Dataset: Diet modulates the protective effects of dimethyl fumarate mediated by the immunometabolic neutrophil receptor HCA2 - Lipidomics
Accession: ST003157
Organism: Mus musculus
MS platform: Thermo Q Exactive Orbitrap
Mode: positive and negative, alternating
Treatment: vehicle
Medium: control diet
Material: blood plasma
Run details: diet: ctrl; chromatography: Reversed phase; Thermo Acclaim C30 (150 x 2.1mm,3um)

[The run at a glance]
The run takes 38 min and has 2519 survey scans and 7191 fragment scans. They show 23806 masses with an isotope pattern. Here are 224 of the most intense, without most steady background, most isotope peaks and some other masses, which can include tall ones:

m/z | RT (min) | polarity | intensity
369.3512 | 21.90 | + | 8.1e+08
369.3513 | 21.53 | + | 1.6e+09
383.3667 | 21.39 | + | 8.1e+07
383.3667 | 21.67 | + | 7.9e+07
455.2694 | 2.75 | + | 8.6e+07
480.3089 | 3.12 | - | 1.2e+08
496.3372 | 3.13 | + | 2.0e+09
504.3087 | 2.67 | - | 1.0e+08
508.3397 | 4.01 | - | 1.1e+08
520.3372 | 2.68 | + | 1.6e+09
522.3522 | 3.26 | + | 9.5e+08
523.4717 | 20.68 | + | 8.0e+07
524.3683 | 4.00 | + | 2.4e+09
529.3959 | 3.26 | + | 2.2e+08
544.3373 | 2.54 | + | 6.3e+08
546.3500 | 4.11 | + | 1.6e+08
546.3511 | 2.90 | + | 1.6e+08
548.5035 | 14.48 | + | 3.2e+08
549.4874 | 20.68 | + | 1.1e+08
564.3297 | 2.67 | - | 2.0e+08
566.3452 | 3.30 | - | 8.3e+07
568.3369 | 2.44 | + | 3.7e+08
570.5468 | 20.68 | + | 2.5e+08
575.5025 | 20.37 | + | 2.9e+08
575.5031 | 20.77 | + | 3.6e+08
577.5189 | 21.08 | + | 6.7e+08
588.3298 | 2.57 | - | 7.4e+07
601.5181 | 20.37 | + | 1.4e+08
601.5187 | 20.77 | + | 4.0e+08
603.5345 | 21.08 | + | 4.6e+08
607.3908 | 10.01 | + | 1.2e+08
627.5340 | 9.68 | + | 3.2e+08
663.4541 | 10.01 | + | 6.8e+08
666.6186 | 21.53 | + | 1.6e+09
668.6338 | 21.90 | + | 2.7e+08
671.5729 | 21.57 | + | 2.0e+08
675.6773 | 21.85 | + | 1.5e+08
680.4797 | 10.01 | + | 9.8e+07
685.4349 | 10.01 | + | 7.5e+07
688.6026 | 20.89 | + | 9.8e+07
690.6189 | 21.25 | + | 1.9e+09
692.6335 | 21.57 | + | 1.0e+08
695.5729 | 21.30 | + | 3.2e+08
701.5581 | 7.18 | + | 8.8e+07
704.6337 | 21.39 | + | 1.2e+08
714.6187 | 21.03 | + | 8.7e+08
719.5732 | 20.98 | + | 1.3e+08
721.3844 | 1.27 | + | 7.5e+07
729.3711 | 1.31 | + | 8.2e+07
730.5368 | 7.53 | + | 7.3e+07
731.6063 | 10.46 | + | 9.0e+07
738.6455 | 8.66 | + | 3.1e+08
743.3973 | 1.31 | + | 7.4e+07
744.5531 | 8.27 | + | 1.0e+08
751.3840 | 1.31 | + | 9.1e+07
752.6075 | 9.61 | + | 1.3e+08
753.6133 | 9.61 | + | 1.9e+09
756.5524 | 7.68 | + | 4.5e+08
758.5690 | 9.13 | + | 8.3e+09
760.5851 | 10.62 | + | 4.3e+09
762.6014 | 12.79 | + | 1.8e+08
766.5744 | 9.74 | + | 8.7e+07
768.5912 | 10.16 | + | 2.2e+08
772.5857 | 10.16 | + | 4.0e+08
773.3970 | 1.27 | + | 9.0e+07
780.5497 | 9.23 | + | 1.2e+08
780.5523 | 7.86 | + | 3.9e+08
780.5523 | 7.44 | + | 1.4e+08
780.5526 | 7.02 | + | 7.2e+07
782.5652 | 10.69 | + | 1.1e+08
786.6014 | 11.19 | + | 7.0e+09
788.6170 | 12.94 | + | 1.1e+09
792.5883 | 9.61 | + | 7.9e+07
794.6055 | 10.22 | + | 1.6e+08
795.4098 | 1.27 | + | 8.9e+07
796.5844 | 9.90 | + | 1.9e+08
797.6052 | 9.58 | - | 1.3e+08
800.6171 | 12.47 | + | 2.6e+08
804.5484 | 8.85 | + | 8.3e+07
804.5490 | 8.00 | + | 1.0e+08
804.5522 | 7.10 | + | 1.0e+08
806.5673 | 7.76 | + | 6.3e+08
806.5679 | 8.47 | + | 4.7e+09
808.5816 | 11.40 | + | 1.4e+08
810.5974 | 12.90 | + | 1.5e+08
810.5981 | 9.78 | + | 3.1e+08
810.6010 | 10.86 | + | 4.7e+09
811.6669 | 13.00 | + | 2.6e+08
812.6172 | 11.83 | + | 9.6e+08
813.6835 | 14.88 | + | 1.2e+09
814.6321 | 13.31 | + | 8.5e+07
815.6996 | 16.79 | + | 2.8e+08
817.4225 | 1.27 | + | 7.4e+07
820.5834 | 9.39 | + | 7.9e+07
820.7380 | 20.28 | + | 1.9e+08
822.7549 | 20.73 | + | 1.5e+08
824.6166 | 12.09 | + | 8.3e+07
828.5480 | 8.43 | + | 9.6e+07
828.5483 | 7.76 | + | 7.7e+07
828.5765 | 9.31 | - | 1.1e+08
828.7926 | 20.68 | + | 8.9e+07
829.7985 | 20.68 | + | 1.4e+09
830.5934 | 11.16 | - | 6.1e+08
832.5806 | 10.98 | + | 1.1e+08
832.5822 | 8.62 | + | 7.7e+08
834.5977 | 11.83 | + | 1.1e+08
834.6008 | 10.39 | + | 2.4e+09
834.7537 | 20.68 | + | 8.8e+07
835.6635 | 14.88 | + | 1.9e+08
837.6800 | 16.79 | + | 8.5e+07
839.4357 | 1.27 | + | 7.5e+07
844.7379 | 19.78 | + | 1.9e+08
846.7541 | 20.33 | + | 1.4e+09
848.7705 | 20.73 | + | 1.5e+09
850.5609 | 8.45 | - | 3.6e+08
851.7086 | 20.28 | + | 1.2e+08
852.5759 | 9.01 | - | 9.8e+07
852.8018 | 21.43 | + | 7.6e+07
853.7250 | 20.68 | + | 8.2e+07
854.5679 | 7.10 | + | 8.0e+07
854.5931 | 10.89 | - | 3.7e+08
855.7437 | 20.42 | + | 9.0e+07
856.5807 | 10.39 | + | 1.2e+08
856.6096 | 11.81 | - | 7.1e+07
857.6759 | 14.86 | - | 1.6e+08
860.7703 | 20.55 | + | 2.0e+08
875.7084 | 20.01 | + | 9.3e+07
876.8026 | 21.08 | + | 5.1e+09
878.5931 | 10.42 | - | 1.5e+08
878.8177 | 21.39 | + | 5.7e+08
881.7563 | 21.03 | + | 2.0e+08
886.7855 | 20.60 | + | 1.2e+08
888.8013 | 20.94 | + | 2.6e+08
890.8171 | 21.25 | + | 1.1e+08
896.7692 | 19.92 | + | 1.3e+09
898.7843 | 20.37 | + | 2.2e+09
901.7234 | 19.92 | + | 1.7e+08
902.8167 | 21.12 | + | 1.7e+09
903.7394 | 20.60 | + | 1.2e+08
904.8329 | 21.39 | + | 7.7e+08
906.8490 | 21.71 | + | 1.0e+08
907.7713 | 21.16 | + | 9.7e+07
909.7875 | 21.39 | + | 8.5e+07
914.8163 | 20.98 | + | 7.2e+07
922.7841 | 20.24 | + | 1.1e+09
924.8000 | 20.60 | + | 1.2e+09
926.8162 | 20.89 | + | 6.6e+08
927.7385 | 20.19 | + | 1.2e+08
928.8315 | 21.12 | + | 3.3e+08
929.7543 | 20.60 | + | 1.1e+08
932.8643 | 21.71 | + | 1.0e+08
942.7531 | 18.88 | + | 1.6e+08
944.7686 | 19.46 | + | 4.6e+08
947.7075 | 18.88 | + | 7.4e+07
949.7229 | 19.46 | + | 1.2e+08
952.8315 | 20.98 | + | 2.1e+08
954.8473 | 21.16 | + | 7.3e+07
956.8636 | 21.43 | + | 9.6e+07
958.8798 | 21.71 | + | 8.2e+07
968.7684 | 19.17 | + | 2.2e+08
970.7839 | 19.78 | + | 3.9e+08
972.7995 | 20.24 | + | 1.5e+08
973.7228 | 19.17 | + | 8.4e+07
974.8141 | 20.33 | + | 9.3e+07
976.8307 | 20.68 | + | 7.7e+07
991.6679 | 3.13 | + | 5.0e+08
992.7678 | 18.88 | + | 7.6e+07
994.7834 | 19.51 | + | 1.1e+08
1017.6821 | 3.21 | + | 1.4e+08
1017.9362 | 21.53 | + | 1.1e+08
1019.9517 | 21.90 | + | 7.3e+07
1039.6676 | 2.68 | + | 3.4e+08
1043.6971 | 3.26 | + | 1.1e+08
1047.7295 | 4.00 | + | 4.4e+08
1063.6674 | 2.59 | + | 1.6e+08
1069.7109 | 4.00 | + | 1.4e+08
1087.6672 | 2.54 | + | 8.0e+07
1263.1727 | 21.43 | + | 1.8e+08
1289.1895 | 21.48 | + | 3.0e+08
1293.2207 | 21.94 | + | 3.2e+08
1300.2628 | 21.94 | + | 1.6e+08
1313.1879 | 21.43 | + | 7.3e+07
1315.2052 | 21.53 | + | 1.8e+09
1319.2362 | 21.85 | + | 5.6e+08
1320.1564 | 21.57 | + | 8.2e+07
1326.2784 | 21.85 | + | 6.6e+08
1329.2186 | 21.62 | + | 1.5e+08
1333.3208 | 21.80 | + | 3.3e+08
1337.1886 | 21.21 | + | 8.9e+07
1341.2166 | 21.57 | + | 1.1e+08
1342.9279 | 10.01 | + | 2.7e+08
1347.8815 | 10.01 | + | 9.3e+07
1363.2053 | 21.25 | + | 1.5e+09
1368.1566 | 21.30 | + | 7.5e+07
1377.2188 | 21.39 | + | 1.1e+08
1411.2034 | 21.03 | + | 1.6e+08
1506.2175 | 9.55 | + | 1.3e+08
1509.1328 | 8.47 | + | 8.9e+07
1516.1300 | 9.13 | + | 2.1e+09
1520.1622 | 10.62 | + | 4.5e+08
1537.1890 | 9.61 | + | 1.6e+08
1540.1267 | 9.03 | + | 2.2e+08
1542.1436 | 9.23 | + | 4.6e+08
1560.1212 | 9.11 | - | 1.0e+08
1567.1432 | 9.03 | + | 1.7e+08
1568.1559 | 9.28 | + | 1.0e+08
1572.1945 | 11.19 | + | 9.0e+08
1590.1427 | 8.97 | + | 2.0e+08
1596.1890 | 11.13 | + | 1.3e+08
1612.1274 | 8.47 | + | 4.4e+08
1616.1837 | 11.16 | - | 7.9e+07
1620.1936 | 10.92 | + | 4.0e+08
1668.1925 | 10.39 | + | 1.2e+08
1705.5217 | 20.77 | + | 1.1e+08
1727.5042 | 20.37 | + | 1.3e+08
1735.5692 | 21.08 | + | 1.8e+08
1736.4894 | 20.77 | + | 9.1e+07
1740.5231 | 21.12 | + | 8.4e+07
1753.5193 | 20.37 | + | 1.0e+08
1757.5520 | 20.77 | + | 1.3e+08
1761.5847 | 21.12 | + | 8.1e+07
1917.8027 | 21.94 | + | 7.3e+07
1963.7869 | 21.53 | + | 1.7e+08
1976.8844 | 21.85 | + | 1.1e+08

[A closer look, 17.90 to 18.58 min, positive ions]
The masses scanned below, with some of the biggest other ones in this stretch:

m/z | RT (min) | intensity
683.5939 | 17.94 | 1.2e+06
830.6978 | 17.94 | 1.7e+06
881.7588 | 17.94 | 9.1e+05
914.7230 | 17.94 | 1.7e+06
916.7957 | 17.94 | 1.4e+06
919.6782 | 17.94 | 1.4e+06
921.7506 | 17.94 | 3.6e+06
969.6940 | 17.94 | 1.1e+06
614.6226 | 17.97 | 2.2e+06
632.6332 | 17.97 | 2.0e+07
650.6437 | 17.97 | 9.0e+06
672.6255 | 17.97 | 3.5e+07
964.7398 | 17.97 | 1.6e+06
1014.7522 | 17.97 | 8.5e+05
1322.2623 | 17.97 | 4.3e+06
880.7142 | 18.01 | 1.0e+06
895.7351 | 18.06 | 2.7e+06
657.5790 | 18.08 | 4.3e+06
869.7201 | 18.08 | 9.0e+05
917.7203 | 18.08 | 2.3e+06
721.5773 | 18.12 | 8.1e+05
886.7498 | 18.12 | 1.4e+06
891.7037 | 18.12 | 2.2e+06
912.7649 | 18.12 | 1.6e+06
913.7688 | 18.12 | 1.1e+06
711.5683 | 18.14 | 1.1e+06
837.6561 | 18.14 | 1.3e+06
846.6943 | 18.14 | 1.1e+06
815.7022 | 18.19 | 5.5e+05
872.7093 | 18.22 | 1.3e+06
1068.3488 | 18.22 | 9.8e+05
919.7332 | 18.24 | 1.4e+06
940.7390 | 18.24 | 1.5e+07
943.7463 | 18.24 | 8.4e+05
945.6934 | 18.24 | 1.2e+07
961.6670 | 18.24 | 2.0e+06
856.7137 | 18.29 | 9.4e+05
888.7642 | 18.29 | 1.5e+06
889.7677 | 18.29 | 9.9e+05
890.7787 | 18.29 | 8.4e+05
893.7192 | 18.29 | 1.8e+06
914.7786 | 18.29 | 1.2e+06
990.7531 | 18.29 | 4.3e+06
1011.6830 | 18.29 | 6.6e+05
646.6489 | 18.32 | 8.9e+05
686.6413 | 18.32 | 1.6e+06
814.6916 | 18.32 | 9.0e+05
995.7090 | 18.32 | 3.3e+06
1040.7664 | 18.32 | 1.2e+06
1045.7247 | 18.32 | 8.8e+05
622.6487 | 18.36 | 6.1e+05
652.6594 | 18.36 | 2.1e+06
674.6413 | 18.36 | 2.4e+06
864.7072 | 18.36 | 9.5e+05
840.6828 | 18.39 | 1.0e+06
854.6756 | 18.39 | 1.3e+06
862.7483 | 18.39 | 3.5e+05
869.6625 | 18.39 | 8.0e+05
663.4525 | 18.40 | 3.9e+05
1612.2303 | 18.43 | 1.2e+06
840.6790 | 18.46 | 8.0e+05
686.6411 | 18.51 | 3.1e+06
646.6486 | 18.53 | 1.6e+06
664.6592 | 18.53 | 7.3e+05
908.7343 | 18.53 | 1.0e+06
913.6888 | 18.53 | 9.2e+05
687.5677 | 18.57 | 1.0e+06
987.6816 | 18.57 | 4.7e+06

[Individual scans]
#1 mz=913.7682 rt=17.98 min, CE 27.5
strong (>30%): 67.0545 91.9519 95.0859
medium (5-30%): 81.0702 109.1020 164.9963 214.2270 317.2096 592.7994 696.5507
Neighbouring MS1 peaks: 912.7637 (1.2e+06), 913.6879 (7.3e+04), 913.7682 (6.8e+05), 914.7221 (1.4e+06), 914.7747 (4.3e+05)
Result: Composition C57H102NO7+; not identified further. The selected precursor is its M+1 isotope peak.

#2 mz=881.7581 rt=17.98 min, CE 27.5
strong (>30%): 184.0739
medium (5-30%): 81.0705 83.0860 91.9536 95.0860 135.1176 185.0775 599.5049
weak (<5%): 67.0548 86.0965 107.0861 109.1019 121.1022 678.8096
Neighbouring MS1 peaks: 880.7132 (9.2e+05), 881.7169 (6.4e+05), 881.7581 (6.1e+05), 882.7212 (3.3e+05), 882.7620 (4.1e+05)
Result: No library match. Formula: undetermined. Low-mass fragments fit 135.1176 C10H15+, 95.0860 C7H11+, 83.0860 C6H11+, 81.0705 C6H9+. The spectrum may be mixed.

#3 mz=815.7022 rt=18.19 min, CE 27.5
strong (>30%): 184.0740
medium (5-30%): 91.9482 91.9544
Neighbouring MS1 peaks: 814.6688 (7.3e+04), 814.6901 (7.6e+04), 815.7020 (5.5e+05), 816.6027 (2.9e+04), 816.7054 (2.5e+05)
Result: Ion C47H96N2O6P+, likely [M+H]+ of C47H95N2O6P; structure open.
Peak formulas, by exact mass:
  m/z 184.0740 C5H15NO4P+

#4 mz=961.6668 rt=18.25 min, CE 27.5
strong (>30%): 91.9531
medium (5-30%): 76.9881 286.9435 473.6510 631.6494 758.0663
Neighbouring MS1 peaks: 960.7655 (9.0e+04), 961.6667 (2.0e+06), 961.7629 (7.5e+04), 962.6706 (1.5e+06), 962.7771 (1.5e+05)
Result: Composition C61H94KO6+; not identified further. Another ion of the same compound would help confirm this. Much of the strong signal is not assigned to this ion.

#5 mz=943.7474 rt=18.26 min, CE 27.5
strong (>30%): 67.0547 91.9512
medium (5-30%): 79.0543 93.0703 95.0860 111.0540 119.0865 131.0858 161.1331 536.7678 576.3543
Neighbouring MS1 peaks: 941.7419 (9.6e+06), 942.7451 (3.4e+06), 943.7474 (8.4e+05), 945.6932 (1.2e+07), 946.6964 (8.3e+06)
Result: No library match. Formula: undetermined. Low-mass fragments fit 161.1331 C12H17+, 131.0858 C10H11+, 119.0865 C9H11+, 95.0860 C7H11+, 93.0703 C7H9+, 79.0543 C6H7+, 67.0547 C5H7+.

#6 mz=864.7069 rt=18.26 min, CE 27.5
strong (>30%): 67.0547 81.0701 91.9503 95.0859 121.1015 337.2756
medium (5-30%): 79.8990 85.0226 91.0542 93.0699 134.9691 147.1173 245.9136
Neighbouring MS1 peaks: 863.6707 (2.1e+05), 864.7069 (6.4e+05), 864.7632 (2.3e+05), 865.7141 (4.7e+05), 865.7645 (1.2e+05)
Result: Ion formula probably C55H94NO6+.
Peak formulas, by exact mass:
  m/z 67.0547 C5H7+
  m/z 81.0701 C6H9+
  m/z 91.0542 C7H7+
  m/z 93.0699 C7H9+
  m/z 95.0859 C7H11+
  m/z 121.1015 C9H13+
  m/z 147.1173 C11H15+
  m/z 337.2756 C21H37O3+

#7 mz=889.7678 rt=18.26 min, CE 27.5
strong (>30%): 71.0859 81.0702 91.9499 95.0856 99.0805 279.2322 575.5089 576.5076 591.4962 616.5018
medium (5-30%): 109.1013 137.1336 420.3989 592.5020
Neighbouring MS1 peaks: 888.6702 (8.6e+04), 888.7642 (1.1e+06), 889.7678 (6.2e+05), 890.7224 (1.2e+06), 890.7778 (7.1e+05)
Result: Ion formula probably C55H102NO7+. The selected precursor is its M+1 isotope peak.

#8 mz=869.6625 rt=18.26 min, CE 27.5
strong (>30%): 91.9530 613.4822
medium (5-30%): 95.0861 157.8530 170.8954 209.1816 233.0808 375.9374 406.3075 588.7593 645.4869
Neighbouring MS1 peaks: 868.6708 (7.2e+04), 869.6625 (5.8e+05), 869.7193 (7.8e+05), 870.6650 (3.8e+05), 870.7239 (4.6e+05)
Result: Ion formula probably C55H90NaO6+. Another ion of the same compound would help confirm this. The spectrum may be mixed.

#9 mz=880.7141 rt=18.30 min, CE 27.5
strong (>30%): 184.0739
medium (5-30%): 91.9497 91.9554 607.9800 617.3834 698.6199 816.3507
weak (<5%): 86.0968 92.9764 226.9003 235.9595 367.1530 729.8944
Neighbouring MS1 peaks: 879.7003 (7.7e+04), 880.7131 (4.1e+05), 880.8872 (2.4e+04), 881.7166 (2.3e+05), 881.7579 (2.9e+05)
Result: [M+H]+ of PC O-44:4, C52H98NO7P (rule-based lipid annotation). Sum composition; the individual chains are not resolved.
Peak formulas, by exact mass:
  m/z 86.0968 C5H12N+
  m/z 184.0739 C5H15NO4P+
  m/z 698.6199 C42H85NO4P+

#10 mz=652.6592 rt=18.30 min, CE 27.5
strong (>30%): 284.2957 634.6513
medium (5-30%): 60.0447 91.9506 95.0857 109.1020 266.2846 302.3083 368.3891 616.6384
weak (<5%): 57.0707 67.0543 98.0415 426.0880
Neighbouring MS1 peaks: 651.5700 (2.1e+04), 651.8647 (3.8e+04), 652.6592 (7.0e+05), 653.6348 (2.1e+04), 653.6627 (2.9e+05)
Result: C42H85NO3, seen as [M+H]+: Cer 42:0;O2.
Peak formulas, by exact mass:
  m/z 95.0857 C7H11+
  m/z 109.1020 C8H13+
  m/z 266.2846 C18H36N+
  m/z 284.2957 C18H38NO+
  m/z 302.3083 C18H40NO2+
  m/z 368.3891 C24H50NO+
  m/z 616.6384 C42H82NO+ loss of 2 H2O
  m/z 634.6513 C42H84NO2+ loss of H2O

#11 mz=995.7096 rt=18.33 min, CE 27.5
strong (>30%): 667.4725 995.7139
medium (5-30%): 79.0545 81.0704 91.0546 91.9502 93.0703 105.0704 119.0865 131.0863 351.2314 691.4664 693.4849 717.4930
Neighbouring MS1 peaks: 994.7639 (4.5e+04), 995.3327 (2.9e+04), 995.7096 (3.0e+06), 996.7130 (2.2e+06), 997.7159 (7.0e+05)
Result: Ion formula probably C65H96NaO6+.
Peak formulas, by exact mass:
  m/z 79.0545 C6H7+
  m/z 81.0704 C6H9+
  m/z 91.0546 C7H7+
  m/z 93.0703 C7H9+
  m/z 105.0704 C8H9+
  m/z 119.0865 C9H11+
  m/z 131.0863 C10H11+
  m/z 995.7139 C65H96NaO6+ precursor

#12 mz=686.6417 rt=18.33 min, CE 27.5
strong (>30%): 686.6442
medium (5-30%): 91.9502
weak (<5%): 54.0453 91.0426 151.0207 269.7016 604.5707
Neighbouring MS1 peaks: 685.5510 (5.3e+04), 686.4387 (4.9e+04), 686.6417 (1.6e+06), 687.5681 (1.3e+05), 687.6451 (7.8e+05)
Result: Ion formula probably C43H85NNaO3+. Another ion of the same compound would help confirm this.

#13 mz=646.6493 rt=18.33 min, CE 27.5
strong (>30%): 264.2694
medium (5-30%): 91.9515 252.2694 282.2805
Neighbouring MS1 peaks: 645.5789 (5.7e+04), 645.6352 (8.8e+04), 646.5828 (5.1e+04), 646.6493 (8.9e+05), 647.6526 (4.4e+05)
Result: [M+H-H2O]+ of Cer 18:1;O2/25:0, C43H85NO3 (rule-based lipid annotation).
Peak formulas, by exact mass:
  m/z 252.2694 C17H34N+
  m/z 264.2694 C18H34N+
  m/z 282.2805 C18H36NO+

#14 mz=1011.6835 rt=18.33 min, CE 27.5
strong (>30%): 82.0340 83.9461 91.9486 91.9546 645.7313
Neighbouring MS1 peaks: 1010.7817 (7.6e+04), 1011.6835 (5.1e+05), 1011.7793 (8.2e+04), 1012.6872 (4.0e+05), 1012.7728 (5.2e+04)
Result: Elutes with scan 11, and together they fit one molecule, C65H96O6, as [M+Na]+ there and [M+K]+ here. The ion is then C65H96KO6+.

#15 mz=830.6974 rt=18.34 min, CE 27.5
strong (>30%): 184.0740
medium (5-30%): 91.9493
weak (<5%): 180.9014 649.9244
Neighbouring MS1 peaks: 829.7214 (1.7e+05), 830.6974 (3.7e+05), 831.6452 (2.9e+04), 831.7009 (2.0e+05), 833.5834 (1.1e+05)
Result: Probably PC O-40:1, C48H96NO7P, as [M+H]+.
Peak formulas, by exact mass:
  m/z 184.0740 C5H15NO4P+

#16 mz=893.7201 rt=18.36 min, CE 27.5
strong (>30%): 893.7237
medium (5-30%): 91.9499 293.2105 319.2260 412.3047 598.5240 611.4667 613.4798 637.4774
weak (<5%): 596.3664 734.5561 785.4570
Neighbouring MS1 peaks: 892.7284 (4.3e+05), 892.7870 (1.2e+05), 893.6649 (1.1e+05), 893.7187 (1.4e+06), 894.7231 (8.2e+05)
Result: Ion formula probably C55H98NaO7+.
Peak formulas, by exact mass:
  m/z 613.4798 C37H66NaO5+
  m/z 637.4774 C39H66NaO5+
  m/z 893.7237 C55H98NaO7+ precursor

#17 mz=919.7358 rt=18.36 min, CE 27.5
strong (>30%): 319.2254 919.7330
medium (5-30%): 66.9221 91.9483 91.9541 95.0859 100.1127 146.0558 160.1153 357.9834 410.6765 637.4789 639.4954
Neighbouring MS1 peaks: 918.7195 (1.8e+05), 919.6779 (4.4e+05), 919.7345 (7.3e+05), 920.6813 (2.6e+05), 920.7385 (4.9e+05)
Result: Composition C57H100NaO7+; not identified further. A better scan would help confirm this.

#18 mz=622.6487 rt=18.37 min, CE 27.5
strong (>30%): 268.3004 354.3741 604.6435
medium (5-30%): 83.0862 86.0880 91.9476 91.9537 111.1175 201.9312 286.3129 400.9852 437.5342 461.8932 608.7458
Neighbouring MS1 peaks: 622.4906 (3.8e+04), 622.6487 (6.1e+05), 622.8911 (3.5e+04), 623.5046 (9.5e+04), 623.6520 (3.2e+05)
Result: Ion C41H84NO2+, likely [M+H]+ of C41H83NO2; structure open. Class: Fatty Acyls.
Ranked candidates for C41H83NO2 [M+H]+:
  CCCCCCCCCCCCCCCCCCCCCCC(=O)NC(C)C(O)CCCCCCCCCCCCCCC (in silico) 19%
  not listed 81%
Peak formulas, by exact mass:
  m/z 83.0862 C6H11+
  m/z 111.1175 C8H15+
  m/z 268.3004 C18H38N+
  m/z 286.3129 C18H40NO+
  m/z 354.3741 C23H48NO+
  m/z 604.6435 C41H82NO+ loss of H2O

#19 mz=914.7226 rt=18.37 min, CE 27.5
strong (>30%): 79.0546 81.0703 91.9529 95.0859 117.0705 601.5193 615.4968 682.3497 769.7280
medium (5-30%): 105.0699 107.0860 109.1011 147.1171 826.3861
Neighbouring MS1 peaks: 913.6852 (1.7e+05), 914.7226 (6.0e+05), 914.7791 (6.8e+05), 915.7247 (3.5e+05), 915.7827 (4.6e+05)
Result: Composition C59H96NO6+; not identified further. A better scan would help confirm this. The spectrum may be mixed.
Peak formulas, by exact mass:
  m/z 79.0546 C6H7+
  m/z 81.0703 C6H9+
  m/z 95.0859 C7H11+
  m/z 105.0699 C8H9+
  m/z 107.0860 C8H11+
  m/z 109.1011 C8H13+
  m/z 117.0705 C9H9+
  m/z 147.1171 C11H15+
  m/z 601.5193 C39H69O4+
  m/z 615.4968 C39H67O5+
  m/z 769.7280 C55H93O+

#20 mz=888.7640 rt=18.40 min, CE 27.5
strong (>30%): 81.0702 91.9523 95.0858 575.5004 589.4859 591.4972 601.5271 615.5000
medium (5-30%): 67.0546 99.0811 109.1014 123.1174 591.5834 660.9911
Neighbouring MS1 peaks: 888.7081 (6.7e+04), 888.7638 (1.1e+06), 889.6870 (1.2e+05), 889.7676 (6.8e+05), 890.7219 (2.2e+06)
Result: Ion formula probably C55H102NO7+.
Peak formulas, by exact mass:
  m/z 67.0546 C5H7+
  m/z 81.0702 C6H9+
  m/z 95.0858 C7H11+
  m/z 99.0811 C6H11O+
  m/z 109.1014 C8H13+
  m/z 123.1174 C9H15+
  m/z 589.4859 C37H65O5+
  m/z 591.4972 C37H67O5+
  m/z 615.5000 C39H67O5+

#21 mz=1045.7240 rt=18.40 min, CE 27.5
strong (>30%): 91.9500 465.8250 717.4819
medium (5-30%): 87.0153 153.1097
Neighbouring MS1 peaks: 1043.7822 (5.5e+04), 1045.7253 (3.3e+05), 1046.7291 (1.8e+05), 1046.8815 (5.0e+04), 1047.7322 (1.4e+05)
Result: Ion formula probably C69H98NaO6+. Another ion of the same compound would help confirm this. Much of the strong signal is not assigned to this ion.

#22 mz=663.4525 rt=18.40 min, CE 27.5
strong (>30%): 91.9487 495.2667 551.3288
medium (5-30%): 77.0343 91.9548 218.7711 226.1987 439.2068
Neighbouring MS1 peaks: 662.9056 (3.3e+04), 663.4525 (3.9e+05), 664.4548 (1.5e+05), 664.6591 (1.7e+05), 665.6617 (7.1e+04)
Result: Likely Tris(2,4-di-tert-butylphenyl)phosphate, CC(C)(C)c1ccc(OP(=O)(Oc2ccc(C(C)(C)C)cc2C(C)(C)C)Oc2ccc(C(C)(C)C)cc2C(C)(C)C)c(C(C)(C)C)c1 or a close isomer (C42H63O4P, [M+H]+).
Ranked candidates for C42H63O4P [M+H]+:
  Tris(2,4-di-tert-butylphenyl)phosphate, CC(C)(C)c1ccc(OP(=O)(Oc2ccc(C(C)(C)C)cc2C(C)(C)C)Oc2ccc(C(C)(C)C)cc2C(C)(C)C)c(C(C)(C)C)c1 38%
  tris(3,5-ditert-butylphenyl) phosphate, CC(C)(C)c1cc(OP(=O)(Oc2cc(C(C)(C)C)cc(C(C)(C)C)c2)Oc2cc(C(C)(C)C)cc(C(C)(C)C)c2)cc(C(C)(C)C)c1 7%
  not listed 55%
Peak formulas, by exact mass:
  m/z 439.2068 C26H32O4P+
  m/z 495.2667 C30H40O4P+
  m/z 551.3288 C34H48O4P+

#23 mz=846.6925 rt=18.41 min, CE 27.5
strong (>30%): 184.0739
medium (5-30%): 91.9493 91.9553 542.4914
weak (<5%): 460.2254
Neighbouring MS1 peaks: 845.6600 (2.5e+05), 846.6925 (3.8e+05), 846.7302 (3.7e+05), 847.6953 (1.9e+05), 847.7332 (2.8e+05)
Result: Ion C48H97NO8P+, likely [M+H]+ of C48H96NO8P; structure open. Class: Glycerophospholipids. The spectrum may be mixed.
Peak formulas, by exact mass:
  m/z 184.0739 C5H15NO4P+

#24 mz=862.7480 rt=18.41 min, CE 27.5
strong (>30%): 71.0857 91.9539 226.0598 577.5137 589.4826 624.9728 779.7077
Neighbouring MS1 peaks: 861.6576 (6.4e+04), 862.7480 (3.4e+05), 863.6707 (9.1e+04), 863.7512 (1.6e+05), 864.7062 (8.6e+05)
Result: Composition C53H100NO7+; not identified further. A better scan would help confirm this. Much of the strong signal is not assigned to this ion.

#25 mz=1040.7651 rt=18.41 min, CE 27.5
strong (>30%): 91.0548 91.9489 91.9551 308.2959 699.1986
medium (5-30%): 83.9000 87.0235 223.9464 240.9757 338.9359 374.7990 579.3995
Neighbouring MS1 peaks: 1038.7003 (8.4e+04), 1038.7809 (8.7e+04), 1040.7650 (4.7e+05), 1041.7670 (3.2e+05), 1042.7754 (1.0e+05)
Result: Ion formula probably C69H102NO6+. A better scan would help confirm this. Much of the strong signal is not assigned to this ion.

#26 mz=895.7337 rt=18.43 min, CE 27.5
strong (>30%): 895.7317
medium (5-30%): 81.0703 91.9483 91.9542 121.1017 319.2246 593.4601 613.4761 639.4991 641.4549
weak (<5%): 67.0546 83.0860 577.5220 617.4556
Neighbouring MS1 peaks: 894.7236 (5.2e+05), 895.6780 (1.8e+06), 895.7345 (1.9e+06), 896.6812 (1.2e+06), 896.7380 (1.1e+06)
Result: Ion formula probably C55H100NaO7+. The spectrum may be mixed.
Peak formulas, by exact mass:
  m/z 67.0546 C5H7+
  m/z 81.0703 C6H9+
  m/z 83.0860 C6H11+
  m/z 121.1017 C9H13+
  m/z 319.2246 C18H32NaO3+
  m/z 593.4601 C37H62NaO4+
  m/z 639.4991 C39H68NaO5+
  m/z 895.7317 C55H100NaO7+ precursor

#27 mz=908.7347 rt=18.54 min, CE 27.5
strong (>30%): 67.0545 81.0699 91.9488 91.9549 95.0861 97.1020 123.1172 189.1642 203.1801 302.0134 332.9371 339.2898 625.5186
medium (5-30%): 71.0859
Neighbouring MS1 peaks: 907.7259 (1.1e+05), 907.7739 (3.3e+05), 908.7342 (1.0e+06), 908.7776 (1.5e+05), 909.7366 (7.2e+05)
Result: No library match. Formula: undetermined. Low-mass fragments fit 123.1172 C9H15+, 97.1020 C7H13+, 95.0861 C7H11+, 81.0699 C6H9+, 71.0859 C5H11+, 67.0545 C5H7+.

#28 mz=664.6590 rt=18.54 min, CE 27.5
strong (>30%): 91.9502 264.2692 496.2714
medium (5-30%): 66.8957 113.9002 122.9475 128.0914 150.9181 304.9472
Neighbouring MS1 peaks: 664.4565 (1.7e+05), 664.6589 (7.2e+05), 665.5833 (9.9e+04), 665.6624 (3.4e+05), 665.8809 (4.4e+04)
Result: Ion formula probably C43H86NO3+. Much of the strong signal is not assigned to this ion.

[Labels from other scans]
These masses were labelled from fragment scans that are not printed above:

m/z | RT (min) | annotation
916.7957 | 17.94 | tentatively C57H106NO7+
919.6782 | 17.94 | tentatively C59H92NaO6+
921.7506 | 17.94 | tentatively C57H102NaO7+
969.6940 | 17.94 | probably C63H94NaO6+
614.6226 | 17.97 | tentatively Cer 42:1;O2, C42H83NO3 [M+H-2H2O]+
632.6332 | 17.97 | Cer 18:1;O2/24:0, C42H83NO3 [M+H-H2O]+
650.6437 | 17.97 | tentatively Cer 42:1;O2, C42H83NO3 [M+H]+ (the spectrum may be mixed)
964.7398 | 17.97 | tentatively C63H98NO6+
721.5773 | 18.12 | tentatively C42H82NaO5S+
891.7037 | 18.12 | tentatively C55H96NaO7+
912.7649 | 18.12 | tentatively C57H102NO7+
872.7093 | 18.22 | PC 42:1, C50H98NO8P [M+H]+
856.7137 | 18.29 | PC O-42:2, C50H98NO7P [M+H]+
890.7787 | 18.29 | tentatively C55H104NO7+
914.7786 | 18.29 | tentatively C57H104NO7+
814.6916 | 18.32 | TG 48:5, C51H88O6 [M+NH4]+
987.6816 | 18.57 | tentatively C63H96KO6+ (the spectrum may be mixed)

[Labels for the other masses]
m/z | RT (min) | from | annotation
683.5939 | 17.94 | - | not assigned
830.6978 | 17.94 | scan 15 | likely PC O-40:1, C48H96NO7P [M+H]+
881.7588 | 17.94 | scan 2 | not assigned
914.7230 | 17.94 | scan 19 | probably C59H96NO6+ (the spectrum may be mixed)
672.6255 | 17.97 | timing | probably [M+Na]+ of the molecule that gives 650.6437 (tentatively Cer 42:1;O2)
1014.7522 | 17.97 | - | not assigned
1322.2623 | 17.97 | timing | probably [2M+Na]+ of the molecule that gives 632.6332 (Cer 18:1;O2/24:0)
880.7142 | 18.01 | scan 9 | PC O-44:4, C52H98NO7P [M+H]+
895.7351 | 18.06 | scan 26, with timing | tentatively C55H100NaO7+ (the spectrum may be mixed), though it may just be [M+H]+ of the molecule that gives 912.7649 (tentatively C57H98O7)
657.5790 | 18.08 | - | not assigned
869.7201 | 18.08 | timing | probably [M+H]+ of the molecule that gives 891.7037 (tentatively C55H96O7)
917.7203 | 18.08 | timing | probably [M+Na]+ of the molecule that gives 912.7649 (tentatively C57H98O7)
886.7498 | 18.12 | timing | probably [M+NH4]+ of the molecule that gives 891.7037 (tentatively C55H96O7)
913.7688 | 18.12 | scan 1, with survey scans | probably an isotope peak of 912.7649
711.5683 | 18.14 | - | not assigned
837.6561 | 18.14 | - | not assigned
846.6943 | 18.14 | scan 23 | probably C48H96NO8P [M+H]+ (the spectrum may be mixed)
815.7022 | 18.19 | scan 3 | probably C47H95N2O6P [M+H]+
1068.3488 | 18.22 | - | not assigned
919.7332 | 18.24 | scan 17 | probably C57H100NaO7+
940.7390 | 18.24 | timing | probably [M+NH4]+ of the molecule that gives 961.6670 (C61H94O6)
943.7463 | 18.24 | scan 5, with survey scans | probably an isotope peak of 940.7390
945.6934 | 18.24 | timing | probably [M+Na]+ of the molecule that gives 961.6670 (C61H94O6)
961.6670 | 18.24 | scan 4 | probably C61H94KO6+ (the spectrum may be mixed), which with 945.6934 and 940.7390 fits [M+K]+ of C61H94O6
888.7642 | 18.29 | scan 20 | tentatively C55H102NO7+
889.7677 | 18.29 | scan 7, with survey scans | probably an isotope peak of 888.7642
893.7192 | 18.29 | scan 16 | tentatively C55H98NaO7+
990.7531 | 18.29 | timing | probably [M+NH4]+ of the molecule that gives 995.7090 (tentatively C65H96O6)
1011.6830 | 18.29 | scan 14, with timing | probably [M+K]+ of the molecule that gives 995.7090 (tentatively C65H96O6)
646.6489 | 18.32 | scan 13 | Cer 18:1;O2/25:0, C43H85NO3 [M+H-H2O]+
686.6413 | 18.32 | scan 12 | tentatively C43H85NNaO3+
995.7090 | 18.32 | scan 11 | tentatively C65H96NaO6+, which with 990.7531 and 1011.6830 fits [M+Na]+ of C65H96O6
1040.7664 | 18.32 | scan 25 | tentatively C69H102NO6+ (the spectrum may be mixed)
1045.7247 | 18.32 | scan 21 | tentatively C69H98NaO6+ (the spectrum may be mixed)
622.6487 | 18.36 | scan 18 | probably C41H83NO2 [M+H]+
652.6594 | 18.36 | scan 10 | putatively Cer 42:0;O2, C42H85NO3 [M+H]+
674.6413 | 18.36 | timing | probably [M+Na]+ of the molecule that gives 652.6594 (putatively Cer 42:0;O2)
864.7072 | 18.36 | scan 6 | tentatively C55H94NO6+
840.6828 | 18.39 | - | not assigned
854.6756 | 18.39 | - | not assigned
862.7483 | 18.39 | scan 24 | probably C53H100NO7+ (the spectrum may be mixed)
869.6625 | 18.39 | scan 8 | tentatively C55H90NaO6+ (the spectrum may be mixed)
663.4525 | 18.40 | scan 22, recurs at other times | likely Tris(2,4-di-tert-butylphenyl)phosphate or an isomer, C42H63O4P [M+H]+, usually a lab contaminant (perhaps background, or a peak's tail)
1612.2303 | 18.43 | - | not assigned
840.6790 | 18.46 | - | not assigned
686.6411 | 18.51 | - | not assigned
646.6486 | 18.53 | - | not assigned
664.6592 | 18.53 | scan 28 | tentatively C43H86NO3+ (the spectrum may be mixed)
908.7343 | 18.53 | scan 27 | not assigned
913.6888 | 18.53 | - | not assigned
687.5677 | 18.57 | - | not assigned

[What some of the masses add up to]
- At 17.97 min, 2 masses probably come from one molecule, Cer 18:1;O2/24:0 (C42H83NO3): 632.6332 [M+H-H2O]+ and 1322.2623 [2M+Na]+.
- At 17.97 min, 2 masses probably come from one molecule, tentatively Cer 42:1;O2 (C42H83NO3): 650.6437 [M+H]+ and 672.6255 [M+Na]+.
- At 18.12 min, 3 masses probably come from one molecule, C55H96O7: 891.7037 [M+Na]+, 869.7201 [M+H]+ and 886.7498 [M+NH4]+.
- At 18.12 min, 2 masses probably come from one molecule, C57H98O7: 912.7649 [M+NH4]+ and 917.7203 [M+Na]+.
- At 18.24 min, 3 masses probably come from one molecule, C61H94O6: 961.6670 [M+K]+, 945.6934 [M+Na]+ and 940.7390 [M+NH4]+.
- At 18.32 min, 3 masses probably come from one molecule, C65H96O6: 995.7090 [M+Na]+, 990.7531 [M+NH4]+ and 1011.6830 [M+K]+.
- At 18.36 min, 2 masses probably come from one molecule, putatively Cer 42:0;O2 (C42H85NO3): 652.6594 [M+H]+ and 674.6413 [M+Na]+.